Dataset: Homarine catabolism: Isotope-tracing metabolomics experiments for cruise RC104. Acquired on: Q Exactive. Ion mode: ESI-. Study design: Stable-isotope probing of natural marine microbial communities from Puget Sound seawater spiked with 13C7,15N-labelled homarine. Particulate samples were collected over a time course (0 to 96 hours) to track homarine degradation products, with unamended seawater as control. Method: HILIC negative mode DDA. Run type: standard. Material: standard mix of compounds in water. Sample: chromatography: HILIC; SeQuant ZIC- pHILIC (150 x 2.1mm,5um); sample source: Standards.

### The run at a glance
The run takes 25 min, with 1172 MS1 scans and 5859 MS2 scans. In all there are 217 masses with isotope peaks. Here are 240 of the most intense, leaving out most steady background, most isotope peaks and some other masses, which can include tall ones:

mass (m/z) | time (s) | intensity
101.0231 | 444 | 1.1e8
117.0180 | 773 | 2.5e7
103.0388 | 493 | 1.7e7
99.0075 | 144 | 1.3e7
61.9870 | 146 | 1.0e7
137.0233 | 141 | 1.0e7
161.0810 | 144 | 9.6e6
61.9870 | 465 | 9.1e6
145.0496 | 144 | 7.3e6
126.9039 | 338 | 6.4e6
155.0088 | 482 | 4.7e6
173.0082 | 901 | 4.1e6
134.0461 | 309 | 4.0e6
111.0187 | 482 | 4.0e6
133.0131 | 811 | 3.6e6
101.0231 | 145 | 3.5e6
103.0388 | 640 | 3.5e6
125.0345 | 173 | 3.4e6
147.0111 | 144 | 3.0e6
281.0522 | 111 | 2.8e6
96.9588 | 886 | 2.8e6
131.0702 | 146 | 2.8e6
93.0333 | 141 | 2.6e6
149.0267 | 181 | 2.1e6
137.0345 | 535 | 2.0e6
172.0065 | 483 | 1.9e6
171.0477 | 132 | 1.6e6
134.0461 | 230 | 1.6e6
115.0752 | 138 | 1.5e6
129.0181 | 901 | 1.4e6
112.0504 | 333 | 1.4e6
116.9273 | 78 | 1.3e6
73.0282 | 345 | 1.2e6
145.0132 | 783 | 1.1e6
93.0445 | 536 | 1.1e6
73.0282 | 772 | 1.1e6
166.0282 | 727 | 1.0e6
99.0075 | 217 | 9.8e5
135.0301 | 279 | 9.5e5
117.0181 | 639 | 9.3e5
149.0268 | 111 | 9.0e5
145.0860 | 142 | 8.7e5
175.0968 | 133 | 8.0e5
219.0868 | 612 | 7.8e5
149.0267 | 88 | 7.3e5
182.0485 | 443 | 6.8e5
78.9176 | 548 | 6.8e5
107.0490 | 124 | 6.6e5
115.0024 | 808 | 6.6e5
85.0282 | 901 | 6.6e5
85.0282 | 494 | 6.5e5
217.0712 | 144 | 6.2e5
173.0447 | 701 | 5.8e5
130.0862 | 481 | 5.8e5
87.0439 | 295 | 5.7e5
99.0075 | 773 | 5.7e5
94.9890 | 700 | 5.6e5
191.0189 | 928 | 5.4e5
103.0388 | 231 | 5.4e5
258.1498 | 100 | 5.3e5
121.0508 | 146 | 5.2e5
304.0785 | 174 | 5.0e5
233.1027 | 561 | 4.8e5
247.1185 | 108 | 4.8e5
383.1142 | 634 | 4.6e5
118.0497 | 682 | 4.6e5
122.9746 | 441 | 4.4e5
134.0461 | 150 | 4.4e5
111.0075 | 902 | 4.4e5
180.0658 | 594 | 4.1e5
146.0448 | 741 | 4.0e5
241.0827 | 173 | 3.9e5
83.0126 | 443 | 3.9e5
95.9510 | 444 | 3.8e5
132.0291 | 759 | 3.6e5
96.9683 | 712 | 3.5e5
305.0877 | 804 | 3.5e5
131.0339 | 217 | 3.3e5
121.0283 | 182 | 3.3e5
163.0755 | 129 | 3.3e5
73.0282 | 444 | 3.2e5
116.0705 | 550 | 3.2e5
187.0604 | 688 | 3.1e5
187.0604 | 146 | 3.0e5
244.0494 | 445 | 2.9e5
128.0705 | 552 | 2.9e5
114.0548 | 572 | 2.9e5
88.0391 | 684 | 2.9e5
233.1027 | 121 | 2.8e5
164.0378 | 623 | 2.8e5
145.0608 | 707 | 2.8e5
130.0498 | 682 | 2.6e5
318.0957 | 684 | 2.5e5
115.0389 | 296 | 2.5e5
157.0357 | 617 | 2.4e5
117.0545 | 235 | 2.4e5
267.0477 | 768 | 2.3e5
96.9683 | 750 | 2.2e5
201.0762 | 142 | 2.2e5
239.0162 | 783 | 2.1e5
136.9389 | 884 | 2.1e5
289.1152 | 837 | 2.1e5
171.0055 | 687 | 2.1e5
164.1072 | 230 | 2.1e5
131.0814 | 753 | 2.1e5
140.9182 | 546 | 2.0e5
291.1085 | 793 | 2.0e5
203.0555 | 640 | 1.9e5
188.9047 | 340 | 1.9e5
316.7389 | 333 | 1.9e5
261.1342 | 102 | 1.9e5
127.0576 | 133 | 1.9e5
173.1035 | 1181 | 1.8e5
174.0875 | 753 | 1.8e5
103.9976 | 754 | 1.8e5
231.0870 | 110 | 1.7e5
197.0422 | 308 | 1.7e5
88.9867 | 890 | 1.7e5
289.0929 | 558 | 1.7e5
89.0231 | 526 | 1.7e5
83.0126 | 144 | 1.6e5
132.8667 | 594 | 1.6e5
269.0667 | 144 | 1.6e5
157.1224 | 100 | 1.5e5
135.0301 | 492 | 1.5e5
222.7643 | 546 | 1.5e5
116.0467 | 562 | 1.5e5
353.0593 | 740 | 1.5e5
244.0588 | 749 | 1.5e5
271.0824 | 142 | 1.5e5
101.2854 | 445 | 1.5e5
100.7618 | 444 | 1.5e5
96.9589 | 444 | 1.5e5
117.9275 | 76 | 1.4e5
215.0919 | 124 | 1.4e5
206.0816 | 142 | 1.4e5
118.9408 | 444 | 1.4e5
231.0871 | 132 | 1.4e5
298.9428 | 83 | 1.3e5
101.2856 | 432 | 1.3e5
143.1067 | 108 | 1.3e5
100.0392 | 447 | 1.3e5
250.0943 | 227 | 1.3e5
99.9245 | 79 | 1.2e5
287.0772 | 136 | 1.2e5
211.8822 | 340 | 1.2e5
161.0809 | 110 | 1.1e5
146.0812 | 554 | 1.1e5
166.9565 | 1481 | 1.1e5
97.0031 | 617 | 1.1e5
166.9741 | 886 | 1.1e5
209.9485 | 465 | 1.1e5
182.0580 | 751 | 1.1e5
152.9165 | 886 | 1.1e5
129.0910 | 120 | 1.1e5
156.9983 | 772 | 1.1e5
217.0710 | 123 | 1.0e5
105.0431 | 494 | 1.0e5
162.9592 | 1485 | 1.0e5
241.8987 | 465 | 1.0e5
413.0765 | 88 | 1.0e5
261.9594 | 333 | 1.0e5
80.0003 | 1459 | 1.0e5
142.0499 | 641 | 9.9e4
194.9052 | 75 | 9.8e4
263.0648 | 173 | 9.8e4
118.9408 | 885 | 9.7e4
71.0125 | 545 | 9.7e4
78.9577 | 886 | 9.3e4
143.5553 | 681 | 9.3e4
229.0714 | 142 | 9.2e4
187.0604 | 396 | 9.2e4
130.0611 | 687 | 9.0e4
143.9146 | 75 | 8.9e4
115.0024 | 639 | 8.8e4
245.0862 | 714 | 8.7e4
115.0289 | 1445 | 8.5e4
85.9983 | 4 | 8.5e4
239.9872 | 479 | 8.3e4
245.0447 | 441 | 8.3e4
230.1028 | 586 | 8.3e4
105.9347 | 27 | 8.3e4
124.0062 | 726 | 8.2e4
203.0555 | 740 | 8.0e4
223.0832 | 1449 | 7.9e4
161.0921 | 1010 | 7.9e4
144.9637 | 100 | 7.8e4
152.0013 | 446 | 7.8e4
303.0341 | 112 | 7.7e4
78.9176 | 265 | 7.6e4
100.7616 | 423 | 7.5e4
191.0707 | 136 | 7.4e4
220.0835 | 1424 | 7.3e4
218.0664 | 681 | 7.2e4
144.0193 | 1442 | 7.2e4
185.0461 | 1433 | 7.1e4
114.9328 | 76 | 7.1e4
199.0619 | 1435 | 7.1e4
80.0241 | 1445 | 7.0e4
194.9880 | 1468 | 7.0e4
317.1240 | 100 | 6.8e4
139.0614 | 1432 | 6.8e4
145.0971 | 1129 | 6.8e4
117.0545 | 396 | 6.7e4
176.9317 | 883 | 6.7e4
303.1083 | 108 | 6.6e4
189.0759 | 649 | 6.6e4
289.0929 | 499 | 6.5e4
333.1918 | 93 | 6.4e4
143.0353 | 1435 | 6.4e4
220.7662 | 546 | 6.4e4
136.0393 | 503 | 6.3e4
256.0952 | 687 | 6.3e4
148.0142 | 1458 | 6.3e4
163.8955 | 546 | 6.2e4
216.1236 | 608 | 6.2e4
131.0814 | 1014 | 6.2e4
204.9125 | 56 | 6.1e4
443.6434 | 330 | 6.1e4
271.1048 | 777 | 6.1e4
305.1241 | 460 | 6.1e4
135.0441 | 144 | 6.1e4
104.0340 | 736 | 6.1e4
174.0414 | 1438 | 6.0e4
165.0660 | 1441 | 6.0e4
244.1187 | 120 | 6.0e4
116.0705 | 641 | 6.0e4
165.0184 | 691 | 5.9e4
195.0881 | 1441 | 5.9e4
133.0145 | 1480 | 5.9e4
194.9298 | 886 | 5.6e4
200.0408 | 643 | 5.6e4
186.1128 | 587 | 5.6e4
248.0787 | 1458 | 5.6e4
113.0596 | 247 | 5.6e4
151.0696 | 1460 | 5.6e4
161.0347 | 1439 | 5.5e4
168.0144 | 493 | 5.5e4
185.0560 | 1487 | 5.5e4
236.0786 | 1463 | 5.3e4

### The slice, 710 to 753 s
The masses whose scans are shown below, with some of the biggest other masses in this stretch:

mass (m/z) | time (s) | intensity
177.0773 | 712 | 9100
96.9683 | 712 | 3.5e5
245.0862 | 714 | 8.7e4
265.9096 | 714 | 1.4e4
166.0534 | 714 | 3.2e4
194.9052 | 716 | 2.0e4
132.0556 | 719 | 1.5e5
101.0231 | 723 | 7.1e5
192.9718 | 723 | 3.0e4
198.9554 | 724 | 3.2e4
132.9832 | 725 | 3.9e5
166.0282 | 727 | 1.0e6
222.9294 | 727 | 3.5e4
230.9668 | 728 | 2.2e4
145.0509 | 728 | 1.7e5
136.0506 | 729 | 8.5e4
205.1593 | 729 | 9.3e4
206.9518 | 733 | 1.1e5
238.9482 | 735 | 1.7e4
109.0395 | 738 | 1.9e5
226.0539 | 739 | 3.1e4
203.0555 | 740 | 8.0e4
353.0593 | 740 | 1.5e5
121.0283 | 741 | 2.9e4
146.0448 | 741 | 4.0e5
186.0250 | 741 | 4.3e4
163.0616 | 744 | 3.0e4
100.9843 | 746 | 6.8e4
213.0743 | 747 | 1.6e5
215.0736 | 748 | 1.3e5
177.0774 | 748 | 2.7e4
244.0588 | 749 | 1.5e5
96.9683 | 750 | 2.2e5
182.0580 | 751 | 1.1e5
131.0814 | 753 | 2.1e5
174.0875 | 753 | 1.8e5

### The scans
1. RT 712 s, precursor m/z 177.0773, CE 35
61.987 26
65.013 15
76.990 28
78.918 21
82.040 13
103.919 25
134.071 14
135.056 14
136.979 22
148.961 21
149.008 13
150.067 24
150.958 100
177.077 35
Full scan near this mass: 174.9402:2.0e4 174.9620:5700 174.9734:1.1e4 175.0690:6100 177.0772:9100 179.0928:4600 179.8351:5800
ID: Best ion formula, uncertain: C7H13O5-. Another ion of the same compound would help confirm this. Much of the strong signal is not assigned to this ion.

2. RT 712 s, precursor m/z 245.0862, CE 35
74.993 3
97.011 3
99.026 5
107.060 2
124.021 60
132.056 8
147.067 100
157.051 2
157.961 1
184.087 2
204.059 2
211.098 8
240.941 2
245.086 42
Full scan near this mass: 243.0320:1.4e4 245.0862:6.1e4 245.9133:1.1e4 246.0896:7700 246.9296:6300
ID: Likely formula C12H14N4S ([M-H]-, ion C12H13N4S-).
Peaks:
  m/z 245.086 C12H13N4S- (precursor)
  m/z 211.098 C12H11N4- (H2S lost)
  m/z 147.067 C7H7N4- (C5H6S lost)
  m/z 132.056 C7H6N3- (C5H7NS lost)
  m/z 124.021 C6H6NS- (C6H7N3 lost)
  m/z 99.026 C5H7S- (C7H6N4 lost)

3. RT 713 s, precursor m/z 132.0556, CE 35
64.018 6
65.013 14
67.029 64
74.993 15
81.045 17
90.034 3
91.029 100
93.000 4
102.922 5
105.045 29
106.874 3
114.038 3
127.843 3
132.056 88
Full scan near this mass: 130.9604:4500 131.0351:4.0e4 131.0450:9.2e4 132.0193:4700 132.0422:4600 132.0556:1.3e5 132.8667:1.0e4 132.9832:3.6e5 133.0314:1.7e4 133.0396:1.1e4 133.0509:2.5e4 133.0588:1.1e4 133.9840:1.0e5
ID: Best ion formula, uncertain: C7H6N3-. The call may need more than this one scan.
Peaks:
  m/z 132.056 C7H6N3- (precursor)
  m/z 105.045 C6H5N2- (HCN lost)
  m/z 91.029 C5H3N2- (C2H3N lost)
  m/z 67.029 C3H3N2- (C4H3N lost)
  m/z 65.013 C3HN2- (C4H5N lost)
  m/z 64.018 C4H2N- (C3H4N2 lost)

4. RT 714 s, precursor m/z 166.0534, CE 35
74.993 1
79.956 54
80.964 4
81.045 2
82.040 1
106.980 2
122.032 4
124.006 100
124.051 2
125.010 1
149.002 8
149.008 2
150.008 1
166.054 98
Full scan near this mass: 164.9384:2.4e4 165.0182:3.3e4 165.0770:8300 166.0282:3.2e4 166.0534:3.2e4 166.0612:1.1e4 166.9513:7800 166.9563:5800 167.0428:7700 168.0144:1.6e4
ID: Losses from the precursor: C3H6 to 124.006. Ranked ion formulas (unconfirmed): C5H12NO3S- 0.69. If right, neutral C5H13NO3S, [M-H]-. Assuming C5H12NO3S-: assigned product ions: 124.006 C2H6NO3S-, 80.964 HO3S-. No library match. The spectrum may be mixed.

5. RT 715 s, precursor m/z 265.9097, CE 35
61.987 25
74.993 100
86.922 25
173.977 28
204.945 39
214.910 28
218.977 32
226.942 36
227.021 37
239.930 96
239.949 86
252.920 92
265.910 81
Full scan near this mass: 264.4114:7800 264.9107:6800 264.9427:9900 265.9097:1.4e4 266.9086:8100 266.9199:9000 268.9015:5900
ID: Likely inorganic or metal-containing ion.

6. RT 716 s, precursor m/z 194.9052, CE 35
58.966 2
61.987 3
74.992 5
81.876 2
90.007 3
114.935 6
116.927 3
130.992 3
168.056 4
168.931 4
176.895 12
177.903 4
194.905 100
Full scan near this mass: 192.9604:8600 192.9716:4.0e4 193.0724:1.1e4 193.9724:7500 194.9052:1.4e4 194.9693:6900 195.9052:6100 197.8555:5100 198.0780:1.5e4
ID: Likely inorganic or metal-containing ion.

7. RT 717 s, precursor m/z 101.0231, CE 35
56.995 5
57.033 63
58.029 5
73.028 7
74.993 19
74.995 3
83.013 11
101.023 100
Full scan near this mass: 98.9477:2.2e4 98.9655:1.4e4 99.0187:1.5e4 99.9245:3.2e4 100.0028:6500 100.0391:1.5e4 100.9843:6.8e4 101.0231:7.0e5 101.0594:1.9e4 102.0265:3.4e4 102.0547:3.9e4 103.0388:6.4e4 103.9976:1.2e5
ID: The ion is C4H5O3-.
Peaks:
  m/z 101.023 C4H5O3- (precursor)
  m/z 83.013 C4H3O2- (H2O lost)
  m/z 73.028 C3H5O2- (CO lost)
  m/z 57.033 C3H5O- (CO2 lost)

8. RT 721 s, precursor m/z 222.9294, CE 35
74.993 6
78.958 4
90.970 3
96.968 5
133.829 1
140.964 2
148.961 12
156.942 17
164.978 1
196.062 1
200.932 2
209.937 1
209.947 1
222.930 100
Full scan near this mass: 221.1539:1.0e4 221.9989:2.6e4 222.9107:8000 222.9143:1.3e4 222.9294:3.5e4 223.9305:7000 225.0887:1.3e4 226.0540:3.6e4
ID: Likely inorganic or metal-containing ion.

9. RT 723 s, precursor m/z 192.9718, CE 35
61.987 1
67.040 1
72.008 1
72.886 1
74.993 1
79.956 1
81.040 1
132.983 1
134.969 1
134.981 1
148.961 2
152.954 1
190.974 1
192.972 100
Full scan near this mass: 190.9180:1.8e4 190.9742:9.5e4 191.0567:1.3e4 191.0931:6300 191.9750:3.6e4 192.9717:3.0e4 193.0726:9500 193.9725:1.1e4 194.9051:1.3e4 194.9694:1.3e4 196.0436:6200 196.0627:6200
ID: Likely inorganic or metal-containing ion.

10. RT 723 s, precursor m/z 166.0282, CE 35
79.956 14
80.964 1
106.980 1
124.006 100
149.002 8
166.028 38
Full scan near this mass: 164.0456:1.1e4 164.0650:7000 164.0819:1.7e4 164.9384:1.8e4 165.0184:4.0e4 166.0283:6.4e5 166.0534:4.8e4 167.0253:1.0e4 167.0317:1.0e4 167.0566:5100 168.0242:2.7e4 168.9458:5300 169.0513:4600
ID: [M-H]- of C3H9N3O3S; best candidate, uncertain: 2-carbamimidamidoethanesulfonic acid, N=C(N)NCCS(=O)(=O)O. Class: Organic sulfonic acids and derivatives.
Peaks:
  m/z 166.028 C3H8N3O3S- (precursor)
  m/z 149.002 C3H5N2O3S- (NH3 lost)
  m/z 124.006 C2H6NO3S- (CH2N2 lost)
Candidates for C3H9N3O3S [M-H]-, with the chance of each:
  2-carbamimidamidoethanesulfonic acid, N=C(N)NCCS(=O)(=O)O: 0.66
  not listed: 0.34

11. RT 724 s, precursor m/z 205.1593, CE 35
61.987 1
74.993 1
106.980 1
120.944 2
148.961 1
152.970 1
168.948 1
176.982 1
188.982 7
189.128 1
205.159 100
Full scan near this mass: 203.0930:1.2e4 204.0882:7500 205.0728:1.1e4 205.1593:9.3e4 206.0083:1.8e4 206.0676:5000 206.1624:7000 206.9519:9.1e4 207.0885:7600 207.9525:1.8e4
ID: The ion is C14H21O-.

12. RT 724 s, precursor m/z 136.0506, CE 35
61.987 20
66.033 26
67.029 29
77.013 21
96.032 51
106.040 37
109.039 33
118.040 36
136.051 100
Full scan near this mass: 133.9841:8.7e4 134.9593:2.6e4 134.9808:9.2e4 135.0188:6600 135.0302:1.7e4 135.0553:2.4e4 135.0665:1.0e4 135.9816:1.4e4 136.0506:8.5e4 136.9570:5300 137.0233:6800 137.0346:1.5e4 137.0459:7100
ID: The ion is C6H6N3O-.
Peaks:
  m/z 136.051 C6H6N3O- (precursor)
  m/z 118.040 C6H4N3- (H2O lost)
  m/z 109.039 C5H5N2O- (HCN lost)
  m/z 106.040 C5H4N3- (CH2O lost)
  m/z 96.032 C4H4N2O-•
  m/z 77.013 C4HN2- (C2H5NO lost)
  m/z 67.029 C3H3N2- (C3H3NO lost)
  m/z 66.033 C4H4N- (C2H2N2O lost)

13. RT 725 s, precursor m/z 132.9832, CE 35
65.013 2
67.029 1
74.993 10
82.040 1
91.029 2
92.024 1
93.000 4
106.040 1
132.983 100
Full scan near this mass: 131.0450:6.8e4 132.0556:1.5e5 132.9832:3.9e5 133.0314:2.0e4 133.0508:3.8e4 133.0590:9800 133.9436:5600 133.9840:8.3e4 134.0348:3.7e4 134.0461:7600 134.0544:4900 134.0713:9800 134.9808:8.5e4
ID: Formula: undetermined. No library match.

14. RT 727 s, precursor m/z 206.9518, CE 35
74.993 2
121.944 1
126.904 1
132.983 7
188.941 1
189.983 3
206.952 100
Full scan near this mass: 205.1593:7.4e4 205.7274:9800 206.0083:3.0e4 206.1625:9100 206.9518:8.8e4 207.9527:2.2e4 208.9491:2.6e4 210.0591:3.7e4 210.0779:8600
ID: Likely inorganic or metal-containing ion.

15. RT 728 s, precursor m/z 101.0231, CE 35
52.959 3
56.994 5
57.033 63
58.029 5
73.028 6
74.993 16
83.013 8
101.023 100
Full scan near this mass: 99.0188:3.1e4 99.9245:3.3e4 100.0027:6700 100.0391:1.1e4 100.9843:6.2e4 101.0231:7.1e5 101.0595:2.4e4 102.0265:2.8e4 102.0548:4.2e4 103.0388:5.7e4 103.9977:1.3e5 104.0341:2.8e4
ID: The ion is C4H5O3-.
Peaks:
  m/z 101.023 C4H5O3- (precursor)
  m/z 83.013 C4H3O2- (H2O lost)
  m/z 73.028 C3H5O2- (CO lost)
  m/z 57.033 C3H5O- (CO2 lost)

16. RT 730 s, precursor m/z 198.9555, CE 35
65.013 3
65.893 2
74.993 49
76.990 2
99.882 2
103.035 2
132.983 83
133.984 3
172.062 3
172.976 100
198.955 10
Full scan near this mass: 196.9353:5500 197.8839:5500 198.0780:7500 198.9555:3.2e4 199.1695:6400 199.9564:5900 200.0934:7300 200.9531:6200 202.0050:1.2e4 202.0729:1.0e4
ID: Likely inorganic or metal-containing ion.

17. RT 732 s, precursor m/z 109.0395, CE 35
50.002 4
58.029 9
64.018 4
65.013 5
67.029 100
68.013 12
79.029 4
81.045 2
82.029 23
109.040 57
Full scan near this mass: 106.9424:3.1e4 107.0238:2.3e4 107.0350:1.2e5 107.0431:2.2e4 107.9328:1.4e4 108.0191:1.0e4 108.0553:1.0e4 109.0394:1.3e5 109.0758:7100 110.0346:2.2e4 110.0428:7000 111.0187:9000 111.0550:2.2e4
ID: Losses from the precursor: HCN to 82.029, C2H2O to 67.029. Fragments with one fitting formula: 82.029 C4H4NO-, 68.013 C3H2NO-, 67.029 C3H3N2-. Formula: undetermined. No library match.

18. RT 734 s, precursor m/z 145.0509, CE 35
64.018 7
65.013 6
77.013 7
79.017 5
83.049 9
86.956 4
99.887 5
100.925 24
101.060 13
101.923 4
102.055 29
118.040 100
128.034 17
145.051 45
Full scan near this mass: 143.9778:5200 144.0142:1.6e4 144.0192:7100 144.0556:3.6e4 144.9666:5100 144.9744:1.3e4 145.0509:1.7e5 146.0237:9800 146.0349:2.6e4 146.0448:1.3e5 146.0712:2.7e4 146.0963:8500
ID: Likely formula C7H6N4 ([M-H]-, ion C7H5N4-). This scan alone may not settle the call.
Peaks:
  m/z 145.051 C7H5N4- (precursor)
  m/z 118.040 C6H4N3- (HCN lost)
  m/z 77.013 C4HN2- (C3H4N2 lost)
  m/z 65.013 C3HN2- (C4H4N2 lost)
  m/z 64.018 C4H2N- (C3H3N3 lost)

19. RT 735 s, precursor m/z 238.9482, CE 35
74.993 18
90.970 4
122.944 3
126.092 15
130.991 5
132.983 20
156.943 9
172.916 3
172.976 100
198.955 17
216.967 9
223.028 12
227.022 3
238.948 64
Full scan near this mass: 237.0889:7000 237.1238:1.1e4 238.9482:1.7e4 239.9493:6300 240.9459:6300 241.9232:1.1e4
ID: Likely inorganic or metal-containing ion.

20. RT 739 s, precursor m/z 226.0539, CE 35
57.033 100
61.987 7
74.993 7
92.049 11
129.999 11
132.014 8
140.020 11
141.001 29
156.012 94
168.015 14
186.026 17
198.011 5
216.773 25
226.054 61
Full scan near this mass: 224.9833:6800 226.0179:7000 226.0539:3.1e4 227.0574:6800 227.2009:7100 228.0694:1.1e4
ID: Ranked ion formulas (unconfirmed): C10H12NO3S- 0.51. If right, neutral C10H13NO3S, [M-H]-. Assuming C10H12NO3S-: assigned ions: 156.012 C6H6NO2S-, 141.001 C6H5O2S-, 92.049 C6H6N-, 57.033 C3H5O-. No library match.

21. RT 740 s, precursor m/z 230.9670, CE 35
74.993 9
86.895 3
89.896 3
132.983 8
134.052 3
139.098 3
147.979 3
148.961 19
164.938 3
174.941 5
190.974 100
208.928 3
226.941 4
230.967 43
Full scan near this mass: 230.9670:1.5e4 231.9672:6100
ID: Likely inorganic or metal-containing ion.

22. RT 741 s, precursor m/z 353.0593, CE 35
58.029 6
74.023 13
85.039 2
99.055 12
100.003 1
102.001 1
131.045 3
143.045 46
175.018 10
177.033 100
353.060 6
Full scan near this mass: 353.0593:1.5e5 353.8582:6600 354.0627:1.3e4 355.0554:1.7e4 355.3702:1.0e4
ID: Tentatively Cys-Gly disulfide, NC(CSSCC(N)C(=O)NCC(=O)O)C(=O)NCC(=O)O or a related isomer (C10H18N4O6S2, [M-H]-).
Peaks:
  m/z 353.060 C10H17N4O6S2- (precursor)
  m/z 177.033 C5H9N2O3S- (C5H8N2O3S lost)
  m/z 175.018 C5H7N2O3S- (C5H10N2O3S lost)
  m/z 143.045 C5H7N2O3-
  m/z 99.055 C4H7N2O-
  m/z 74.023 C2H4NO2-
  m/z 58.029 C2H4NO-
Candidates for C10H18N4O6S2 [M-H]-, with the chance of each:
  Cys-Gly disulfide, NC(CSSCC(N)C(=O)NCC(=O)O)C(=O)NCC(=O)O: 0.48
  not listed: 0.52

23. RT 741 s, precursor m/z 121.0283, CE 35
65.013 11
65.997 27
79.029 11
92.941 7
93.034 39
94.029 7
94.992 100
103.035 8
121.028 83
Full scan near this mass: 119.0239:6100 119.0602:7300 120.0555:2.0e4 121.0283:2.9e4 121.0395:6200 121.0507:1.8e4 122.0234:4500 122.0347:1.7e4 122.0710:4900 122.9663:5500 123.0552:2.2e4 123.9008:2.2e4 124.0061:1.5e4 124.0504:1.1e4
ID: Losses from the precursor: CO to 93.034. Fragments with one fitting formula: 79.029 C4H3N2-. Formula: undetermined. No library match.

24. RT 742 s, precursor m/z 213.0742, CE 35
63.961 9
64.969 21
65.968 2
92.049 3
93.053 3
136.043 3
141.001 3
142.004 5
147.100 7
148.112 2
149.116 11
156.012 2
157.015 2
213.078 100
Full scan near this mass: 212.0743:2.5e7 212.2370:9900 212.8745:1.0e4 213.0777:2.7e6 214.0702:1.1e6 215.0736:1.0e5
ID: Fragments with one fitting formula: 92.049 C6H6N-. Formula: undetermined. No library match. The spectrum may be mixed.

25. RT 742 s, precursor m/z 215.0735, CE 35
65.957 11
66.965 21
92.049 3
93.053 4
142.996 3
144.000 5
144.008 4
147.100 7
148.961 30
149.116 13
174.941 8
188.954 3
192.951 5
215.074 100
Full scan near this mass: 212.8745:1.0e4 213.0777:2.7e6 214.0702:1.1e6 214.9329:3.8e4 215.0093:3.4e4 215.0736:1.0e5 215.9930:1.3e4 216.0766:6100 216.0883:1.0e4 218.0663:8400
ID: Formula: undetermined. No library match.

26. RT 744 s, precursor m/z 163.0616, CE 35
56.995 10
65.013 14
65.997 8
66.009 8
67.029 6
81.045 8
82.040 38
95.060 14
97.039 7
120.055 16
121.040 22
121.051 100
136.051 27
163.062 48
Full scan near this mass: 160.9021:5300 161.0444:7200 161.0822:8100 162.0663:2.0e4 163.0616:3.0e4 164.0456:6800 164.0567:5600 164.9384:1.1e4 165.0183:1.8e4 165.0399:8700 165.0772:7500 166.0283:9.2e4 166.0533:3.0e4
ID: The ion is C7H7N4O-. This scan alone may not settle the call.
Peaks:
  m/z 163.062 C7H7N4O- (precursor)
  m/z 136.051 C6H6N3O- (HCN lost)
  m/z 121.051 C5H5N4- (C2H2O lost)
  m/z 121.040 C6H5N2O- (CH2N2 lost)
  m/z 120.055 C6H6N3- (HNCO lost)
  m/z 97.039 C4H5N2O- (C3H2N2 lost)
  m/z 95.060 C5H7N2- (C2N2O lost)
  m/z 82.040 C3H4N3- (C4H3NO lost)
  m/z 81.045 C4H5N2- (C3H2N2O lost)
  m/z 67.029 C3H3N2- (C4H4N2O lost)
  m/z 65.997 C3NO- (C4H7N3 lost)
  m/z 65.013 C3HN2- (C4H6N2O lost)

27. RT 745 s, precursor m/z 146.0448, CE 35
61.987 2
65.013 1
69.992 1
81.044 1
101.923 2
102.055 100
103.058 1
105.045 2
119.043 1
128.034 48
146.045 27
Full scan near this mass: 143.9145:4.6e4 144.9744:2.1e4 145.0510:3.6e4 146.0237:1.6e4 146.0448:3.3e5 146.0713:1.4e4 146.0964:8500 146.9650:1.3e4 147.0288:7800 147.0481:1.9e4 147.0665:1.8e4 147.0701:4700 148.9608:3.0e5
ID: Likely glutamic acid, NC(CCC(=O)O)C(=O)O (C5H9NO4, [M-H]-).
Peaks:
  m/z 146.045 C5H8NO4- (precursor)
  m/z 128.034 C5H6NO3- (H2O lost)
  m/z 102.055 C4H8NO2- (CO2 lost)
Candidates for C5H9NO4 [M-H]-, with the chance of each:
  glutamic acid, NC(CCC(=O)O)C(=O)O: 0.90
  not listed: 0.10

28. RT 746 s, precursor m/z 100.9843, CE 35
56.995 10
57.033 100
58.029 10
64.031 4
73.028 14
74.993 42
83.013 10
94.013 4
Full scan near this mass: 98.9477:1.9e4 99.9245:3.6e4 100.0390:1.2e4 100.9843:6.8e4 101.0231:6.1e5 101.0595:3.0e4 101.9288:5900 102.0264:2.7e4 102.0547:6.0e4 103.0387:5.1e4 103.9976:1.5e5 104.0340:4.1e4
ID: Formula: undetermined. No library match. The spectrum may be mixed.

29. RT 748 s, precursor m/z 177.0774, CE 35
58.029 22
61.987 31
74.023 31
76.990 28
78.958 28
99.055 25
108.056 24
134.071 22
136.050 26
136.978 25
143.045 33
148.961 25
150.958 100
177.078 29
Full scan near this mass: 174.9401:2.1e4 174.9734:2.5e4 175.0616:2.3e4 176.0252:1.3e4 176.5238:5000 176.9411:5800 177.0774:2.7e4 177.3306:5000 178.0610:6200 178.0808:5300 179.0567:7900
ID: Best ion formula, uncertain: C7H13O5-. Another ion of the same compound would help confirm this. Much of the strong signal is not assigned to this ion.

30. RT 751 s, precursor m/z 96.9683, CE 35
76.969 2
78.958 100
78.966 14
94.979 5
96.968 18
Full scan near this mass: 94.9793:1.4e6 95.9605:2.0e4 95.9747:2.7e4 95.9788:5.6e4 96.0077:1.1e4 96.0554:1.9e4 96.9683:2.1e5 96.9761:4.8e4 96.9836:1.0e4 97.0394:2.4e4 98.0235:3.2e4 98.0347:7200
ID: Likely inorganic or metal-containing ion.

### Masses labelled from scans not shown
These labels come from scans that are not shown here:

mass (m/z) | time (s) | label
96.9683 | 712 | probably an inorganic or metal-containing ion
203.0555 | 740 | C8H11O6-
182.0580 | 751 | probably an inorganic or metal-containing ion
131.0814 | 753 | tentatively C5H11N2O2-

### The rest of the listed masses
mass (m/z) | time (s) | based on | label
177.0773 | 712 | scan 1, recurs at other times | tentatively C7H13O5- (the spectrum may be mixed) (perhaps background, or a peak's tail)
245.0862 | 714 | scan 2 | probably C12H14N4S [M-H]-
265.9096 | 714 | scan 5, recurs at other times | probably an inorganic or metal-containing ion (perhaps background, or a peak's tail)
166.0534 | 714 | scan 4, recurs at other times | not assigned (perhaps background, or a peak's tail)
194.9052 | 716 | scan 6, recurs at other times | probably an inorganic or metal-containing ion (perhaps background, or a peak's tail)
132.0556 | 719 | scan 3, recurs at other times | tentatively C7H6N3- (perhaps background, or a peak's tail)
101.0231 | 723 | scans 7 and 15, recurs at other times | C4H5O3- (perhaps background, or a peak's tail)
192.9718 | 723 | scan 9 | probably an inorganic or metal-containing ion
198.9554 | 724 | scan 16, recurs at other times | probably an inorganic or metal-containing ion (perhaps background, or a peak's tail)
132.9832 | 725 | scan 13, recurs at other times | not assigned (perhaps background, or a peak's tail)
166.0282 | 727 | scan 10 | tentatively 2-carbamimidamidoethanesulfonic acid, C3H9N3O3S [M-H]-
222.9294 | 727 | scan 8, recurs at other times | probably an inorganic or metal-containing ion (perhaps background, or a peak's tail)
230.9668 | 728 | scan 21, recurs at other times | probably an inorganic or metal-containing ion (perhaps background, or a peak's tail)
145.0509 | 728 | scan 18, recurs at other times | probably C7H6N4 [M-H]- (perhaps background, or a peak's tail)
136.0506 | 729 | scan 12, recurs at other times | C6H6N3O- (perhaps background, or a peak's tail)
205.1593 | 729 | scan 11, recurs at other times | probably C14H21O- (perhaps background, or a peak's tail)
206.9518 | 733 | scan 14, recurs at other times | probably an inorganic or metal-containing ion (perhaps background, or a peak's tail)
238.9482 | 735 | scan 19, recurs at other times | probably an inorganic or metal-containing ion (perhaps background, or a peak's tail)
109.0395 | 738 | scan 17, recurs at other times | not assigned (perhaps background, or a peak's tail)
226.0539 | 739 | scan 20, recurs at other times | not assigned (perhaps background, or a peak's tail)
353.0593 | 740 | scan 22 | tentatively Cys-Gly disulfide or an isomer, C10H18N4O6S2 [M-H]-
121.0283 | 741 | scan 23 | not assigned
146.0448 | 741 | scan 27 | likely glutamic acid, C5H9NO4 [M-H]-
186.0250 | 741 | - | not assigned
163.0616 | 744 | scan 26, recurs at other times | probably C7H7N4O- (perhaps background, or a peak's tail)
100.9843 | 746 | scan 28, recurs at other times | not assigned (perhaps background, or a peak's tail)
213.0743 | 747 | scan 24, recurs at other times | not assigned (perhaps background, or a peak's tail)
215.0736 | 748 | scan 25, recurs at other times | not assigned (perhaps background, or a peak's tail)
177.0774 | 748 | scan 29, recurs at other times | tentatively C7H13O5- (the spectrum may be mixed) (perhaps background, or a peak's tail)
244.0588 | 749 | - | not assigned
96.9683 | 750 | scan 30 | probably an inorganic or metal-containing ion
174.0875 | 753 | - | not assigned